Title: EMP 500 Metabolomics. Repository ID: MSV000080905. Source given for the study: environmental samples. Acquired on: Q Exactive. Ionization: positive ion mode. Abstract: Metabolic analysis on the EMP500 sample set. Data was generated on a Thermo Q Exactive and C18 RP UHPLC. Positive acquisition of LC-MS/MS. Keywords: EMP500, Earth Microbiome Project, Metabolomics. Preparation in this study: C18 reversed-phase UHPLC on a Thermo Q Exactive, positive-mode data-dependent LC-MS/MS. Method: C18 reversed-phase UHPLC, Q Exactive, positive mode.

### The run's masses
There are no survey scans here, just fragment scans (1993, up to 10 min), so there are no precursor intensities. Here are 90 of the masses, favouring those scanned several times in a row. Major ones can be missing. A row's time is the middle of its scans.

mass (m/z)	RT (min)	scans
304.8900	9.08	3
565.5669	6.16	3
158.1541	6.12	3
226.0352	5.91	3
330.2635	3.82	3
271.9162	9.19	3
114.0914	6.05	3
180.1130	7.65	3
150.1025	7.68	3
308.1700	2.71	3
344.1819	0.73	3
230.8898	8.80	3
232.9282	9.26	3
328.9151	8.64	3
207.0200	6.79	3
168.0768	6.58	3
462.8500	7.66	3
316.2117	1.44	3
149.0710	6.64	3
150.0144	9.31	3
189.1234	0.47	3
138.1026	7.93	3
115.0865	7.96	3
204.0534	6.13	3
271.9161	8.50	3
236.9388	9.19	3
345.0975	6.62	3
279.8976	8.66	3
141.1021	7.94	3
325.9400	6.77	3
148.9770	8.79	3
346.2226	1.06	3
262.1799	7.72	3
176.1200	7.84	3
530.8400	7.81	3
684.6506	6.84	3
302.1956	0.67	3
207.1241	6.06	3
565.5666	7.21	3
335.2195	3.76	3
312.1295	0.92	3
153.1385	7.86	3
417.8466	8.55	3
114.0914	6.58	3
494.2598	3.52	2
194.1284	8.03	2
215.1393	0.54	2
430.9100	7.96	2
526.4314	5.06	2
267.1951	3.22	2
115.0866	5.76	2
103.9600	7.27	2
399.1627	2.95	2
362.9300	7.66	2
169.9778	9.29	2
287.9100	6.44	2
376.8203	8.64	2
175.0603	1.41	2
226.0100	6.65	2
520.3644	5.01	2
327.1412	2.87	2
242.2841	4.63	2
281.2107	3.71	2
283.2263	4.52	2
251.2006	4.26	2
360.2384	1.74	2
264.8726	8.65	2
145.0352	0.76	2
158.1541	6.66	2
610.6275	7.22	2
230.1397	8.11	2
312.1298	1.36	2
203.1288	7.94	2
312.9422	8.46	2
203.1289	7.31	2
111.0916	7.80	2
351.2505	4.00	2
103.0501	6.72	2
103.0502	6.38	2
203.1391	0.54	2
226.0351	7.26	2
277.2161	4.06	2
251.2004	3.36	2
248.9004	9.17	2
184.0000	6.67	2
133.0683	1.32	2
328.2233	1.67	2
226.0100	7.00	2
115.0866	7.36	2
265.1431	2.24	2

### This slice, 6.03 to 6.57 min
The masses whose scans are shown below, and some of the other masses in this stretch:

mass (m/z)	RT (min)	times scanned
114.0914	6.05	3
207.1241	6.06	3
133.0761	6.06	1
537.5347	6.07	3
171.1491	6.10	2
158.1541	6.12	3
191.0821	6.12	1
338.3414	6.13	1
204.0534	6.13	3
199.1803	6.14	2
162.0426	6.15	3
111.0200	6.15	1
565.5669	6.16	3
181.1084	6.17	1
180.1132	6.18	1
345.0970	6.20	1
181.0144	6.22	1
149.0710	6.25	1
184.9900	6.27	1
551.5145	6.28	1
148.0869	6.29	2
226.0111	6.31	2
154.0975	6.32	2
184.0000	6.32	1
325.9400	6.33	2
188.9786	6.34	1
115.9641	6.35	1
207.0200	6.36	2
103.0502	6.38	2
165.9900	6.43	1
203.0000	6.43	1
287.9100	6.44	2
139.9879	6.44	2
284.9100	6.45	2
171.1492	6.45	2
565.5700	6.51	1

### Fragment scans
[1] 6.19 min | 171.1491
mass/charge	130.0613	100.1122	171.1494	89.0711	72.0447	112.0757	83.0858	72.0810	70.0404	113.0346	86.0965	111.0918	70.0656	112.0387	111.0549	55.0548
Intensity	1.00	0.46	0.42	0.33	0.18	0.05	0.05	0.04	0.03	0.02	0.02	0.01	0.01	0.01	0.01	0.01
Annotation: Ion C9H19N2O+, likely [M+H]+ of C9H18N2O; structure open.

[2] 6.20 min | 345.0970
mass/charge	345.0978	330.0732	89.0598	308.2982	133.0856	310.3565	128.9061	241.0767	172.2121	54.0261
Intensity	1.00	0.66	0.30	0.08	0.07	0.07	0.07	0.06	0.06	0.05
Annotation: Ion C18H17O7+, likely [M+H]+ of C18H16O7; structure open. Confidence 0.73.
Assigned peaks: 345.0978 C18H17O7+ precursor; 330.0732 C17H14O7+•; 89.0598 C4H9O2+
Candidates for C18H16O7 [M+H]+, with the chance of each: Eupatilin, COc1ccc(-c2cc(=O)c3c(O)c(OC)c(O)cc3o2)cc1OC: 0.11; Eupatorin, COc1ccc(-c2cc(=O)c3c(O)c(OC)c(OC)cc3o2)cc1O: 0.07; Cirsilineol, COc1cc(-c2cc(=O)c3c(O)c(OC)c(OC)cc3o2)ccc1O: 0.06; Pachypodol, COc1cc(O)c2c(=O)c(OC)c(-c3ccc(O)c(OC)c3)oc2c1: 0.03; other: 0.73

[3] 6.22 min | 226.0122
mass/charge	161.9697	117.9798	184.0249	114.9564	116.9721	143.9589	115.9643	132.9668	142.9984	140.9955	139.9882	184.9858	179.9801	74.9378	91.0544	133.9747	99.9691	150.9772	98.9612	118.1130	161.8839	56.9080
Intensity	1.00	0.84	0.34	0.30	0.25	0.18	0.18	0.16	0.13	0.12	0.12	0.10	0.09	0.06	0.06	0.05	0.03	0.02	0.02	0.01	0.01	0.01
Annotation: Reads as inorganic or metal-containing ion. Confidence 0.80.

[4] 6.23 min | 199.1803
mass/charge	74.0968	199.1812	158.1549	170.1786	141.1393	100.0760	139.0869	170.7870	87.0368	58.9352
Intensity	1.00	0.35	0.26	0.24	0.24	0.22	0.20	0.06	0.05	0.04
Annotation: Ion C11H23N2O+, likely [M+H]+ of C11H22N2O; structure open. Confidence 0.85.
Assigned peaks: 199.1812 C11H23N2O+ precursor; 158.1549 C9H20NO+ (C2H3N lost); 141.1393 C8H17N2+ (C3H6O lost); 100.0760 C5H10NO+ (C6H13N lost); 74.0968 C4H12N+
Candidates for C11H22N2O [M+H]+, with the chance of each: 3-cyclohexyl-1,1-diethylurea, CCN(CC)C(=O)NC1CCCCC1: 0.36; other: 0.64

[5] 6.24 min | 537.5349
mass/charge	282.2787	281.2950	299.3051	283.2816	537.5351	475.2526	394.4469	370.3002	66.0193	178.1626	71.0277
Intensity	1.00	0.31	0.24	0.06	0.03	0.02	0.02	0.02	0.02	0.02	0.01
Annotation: [M+H]+ of C34H68N2O2; a weak lead is N-[2-(hexadecanoylamino)ethyl]hexadecanamide, CCCCCCCCCCCCCCCC(=O)NCCNC(=O)CCCCCCCCCCCCCCC or something close to it. Confidence 0.68.
Assigned peaks: 537.5351 C34H69N2O2+ precursor; 299.3051 C18H39N2O+; 282.2787 C18H36NO+; 281.2950 C18H37N2+

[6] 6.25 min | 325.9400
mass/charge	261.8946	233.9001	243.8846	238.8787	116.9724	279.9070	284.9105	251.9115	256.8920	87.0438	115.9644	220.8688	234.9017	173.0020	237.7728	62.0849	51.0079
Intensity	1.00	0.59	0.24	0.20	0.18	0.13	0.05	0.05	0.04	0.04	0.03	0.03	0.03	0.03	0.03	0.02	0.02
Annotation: Reads as inorganic or metal-containing ion. Confidence 0.80.

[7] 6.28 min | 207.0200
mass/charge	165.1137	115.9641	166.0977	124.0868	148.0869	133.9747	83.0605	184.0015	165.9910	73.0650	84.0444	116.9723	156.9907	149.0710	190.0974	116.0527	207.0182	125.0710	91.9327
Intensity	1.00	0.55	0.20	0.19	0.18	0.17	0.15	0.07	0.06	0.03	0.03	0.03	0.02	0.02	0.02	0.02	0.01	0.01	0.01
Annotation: Formula: undetermined. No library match.

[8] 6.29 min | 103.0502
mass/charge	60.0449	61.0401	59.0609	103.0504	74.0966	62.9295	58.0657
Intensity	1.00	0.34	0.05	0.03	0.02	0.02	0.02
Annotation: Likely Acetylurea, CC(=O)NC(N)=O (C3H6N2O2, [M+H]+). Confidence 0.80.
Assigned peaks: 103.0504 C3H7N2O2+ precursor; 60.0449 C2H6NO+ (HNCO lost); 59.0609 C2H7N2+ (CO2 lost)
Candidates for C3H6N2O2 [M+H]+, with the chance of each: Acetylurea, CC(=O)NC(N)=O: 0.80; other: 0.20

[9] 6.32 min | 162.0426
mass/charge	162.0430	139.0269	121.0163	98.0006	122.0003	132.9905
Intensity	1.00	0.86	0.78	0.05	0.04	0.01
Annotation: Likely calcium adduct ion: CaC2H10N4O2+. Confidence 0.67.

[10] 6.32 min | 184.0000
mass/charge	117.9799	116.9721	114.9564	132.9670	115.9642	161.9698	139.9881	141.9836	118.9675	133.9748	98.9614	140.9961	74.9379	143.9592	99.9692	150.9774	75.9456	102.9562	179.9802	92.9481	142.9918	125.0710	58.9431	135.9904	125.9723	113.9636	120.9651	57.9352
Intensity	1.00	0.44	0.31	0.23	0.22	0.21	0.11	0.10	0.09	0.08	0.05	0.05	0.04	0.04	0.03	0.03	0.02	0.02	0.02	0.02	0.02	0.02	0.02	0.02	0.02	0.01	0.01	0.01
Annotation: Reads as inorganic or metal-containing ion. Confidence 0.80.

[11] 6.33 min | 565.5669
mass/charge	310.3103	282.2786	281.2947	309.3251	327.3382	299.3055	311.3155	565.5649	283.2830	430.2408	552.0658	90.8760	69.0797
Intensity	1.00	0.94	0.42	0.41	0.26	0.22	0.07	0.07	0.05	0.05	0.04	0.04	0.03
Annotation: [M+H]+ of C36H72N2O2; probably N-[2-(hexadecanoylamino)ethyl]octadecanamide, CCCCCCCCCCCCCCCCCC(=O)NCCNC(=O)CCCCCCCCCCCCCCC or a near isomer. Confidence 0.73.
Assigned peaks: 565.5649 C36H73N2O2+ precursor; 327.3382 C20H43N2O+; 310.3103 C20H40NO+; 309.3251 C20H41N2+; 299.3055 C18H39N2O+; 282.2786 C18H36NO+; 281.2947 C18H37N2+

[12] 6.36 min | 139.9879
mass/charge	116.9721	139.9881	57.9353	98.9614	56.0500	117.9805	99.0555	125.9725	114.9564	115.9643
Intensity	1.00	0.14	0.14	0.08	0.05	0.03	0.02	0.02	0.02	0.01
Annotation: Reads as inorganic or metal-containing ion. Confidence 0.80.

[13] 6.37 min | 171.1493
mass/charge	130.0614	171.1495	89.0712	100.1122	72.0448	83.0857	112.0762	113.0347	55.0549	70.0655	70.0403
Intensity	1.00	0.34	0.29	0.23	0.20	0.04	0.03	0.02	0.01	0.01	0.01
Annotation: Ion C9H19N2O+, likely [M+H]+ of C9H18N2O; structure open.

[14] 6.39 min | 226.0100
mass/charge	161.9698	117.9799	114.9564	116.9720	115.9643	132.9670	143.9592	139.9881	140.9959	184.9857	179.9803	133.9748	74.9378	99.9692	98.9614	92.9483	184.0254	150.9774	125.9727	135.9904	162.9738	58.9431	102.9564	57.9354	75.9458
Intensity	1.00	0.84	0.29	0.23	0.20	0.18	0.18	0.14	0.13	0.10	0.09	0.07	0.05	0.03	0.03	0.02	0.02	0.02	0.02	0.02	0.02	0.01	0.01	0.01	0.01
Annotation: Reads as inorganic or metal-containing ion. Confidence 0.80.

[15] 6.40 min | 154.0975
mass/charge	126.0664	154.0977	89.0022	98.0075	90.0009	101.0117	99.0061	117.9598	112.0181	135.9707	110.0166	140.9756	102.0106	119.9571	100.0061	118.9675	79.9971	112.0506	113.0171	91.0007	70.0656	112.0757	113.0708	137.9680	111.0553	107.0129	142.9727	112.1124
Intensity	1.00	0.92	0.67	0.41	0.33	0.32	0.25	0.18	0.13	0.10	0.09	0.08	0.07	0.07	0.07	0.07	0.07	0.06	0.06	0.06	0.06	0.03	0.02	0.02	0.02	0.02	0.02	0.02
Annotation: Ion C7H12N3O+, likely [M+H]+ of C7H11N3O; structure open. Much of the strong signal is not assigned to this ion.

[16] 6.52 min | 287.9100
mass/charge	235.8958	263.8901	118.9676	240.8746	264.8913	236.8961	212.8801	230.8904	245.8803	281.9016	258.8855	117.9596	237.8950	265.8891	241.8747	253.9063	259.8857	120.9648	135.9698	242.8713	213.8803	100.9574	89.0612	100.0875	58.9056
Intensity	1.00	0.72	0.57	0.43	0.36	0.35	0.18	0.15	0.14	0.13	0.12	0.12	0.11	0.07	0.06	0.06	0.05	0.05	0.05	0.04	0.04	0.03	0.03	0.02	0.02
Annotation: Reads as inorganic or metal-containing ion. Confidence 0.80.

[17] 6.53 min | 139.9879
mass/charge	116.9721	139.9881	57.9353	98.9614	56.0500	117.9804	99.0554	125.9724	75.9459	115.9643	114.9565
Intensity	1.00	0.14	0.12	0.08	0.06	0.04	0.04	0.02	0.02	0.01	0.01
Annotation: Reads as inorganic or metal-containing ion. Confidence 0.80.

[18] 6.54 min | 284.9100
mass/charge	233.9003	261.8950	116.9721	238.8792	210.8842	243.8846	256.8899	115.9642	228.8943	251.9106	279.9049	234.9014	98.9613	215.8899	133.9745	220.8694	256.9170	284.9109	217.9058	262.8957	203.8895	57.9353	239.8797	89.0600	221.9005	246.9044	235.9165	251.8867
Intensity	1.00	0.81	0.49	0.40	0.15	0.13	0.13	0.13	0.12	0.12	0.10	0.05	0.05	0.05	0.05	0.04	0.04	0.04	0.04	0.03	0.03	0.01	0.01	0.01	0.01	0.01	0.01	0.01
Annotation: Reads as inorganic or metal-containing ion. Confidence 0.80.

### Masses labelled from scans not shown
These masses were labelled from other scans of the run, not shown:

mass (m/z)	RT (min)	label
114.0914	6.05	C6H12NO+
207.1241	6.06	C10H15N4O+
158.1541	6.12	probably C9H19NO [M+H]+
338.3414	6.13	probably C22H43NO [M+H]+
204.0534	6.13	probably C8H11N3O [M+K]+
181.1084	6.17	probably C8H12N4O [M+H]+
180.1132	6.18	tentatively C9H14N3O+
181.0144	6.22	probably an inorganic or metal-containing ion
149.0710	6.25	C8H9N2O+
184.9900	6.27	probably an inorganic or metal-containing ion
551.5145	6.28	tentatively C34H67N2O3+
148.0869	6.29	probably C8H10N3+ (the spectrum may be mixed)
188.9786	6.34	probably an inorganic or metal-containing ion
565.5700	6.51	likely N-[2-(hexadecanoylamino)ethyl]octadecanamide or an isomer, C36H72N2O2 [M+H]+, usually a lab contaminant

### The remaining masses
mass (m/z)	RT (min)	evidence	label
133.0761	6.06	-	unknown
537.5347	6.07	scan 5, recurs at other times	tentatively N-[2-(hexadecanoylamino)ethyl]hexadecanamide or an isomer, C34H68N2O2 [M+H]+, usually a lab contaminant (perhaps background, or a peak's tail)
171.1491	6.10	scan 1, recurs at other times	probably C9H18N2O [M+H]+ (perhaps background, or a peak's tail)
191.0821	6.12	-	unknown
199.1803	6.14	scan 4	probably C11H22N2O [M+H]+
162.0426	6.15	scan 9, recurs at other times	probably a calcium adduct ion (perhaps background, or a peak's tail)
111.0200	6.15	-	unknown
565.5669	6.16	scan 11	likely N-[2-(hexadecanoylamino)ethyl]octadecanamide or an isomer, C36H72N2O2 [M+H]+, usually a lab contaminant
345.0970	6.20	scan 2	probably C18H16O7 [M+H]+
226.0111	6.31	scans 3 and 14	probably an inorganic or metal-containing ion
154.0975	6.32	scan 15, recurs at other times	probably C7H11N3O [M+H]+ (the spectrum may be mixed) (perhaps background, or a peak's tail)
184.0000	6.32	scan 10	probably an inorganic or metal-containing ion
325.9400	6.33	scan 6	probably an inorganic or metal-containing ion
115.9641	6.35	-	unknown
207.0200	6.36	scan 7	unknown
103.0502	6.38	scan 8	likely Acetylurea, C3H6N2O2 [M+H]+
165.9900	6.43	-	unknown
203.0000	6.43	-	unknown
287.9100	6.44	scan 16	probably an inorganic or metal-containing ion
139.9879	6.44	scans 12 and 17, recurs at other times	probably an inorganic or metal-containing ion (perhaps background, or a peak's tail)
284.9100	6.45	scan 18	probably an inorganic or metal-containing ion
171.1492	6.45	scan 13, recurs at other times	probably C9H18N2O [M+H]+ (perhaps background, or a peak's tail)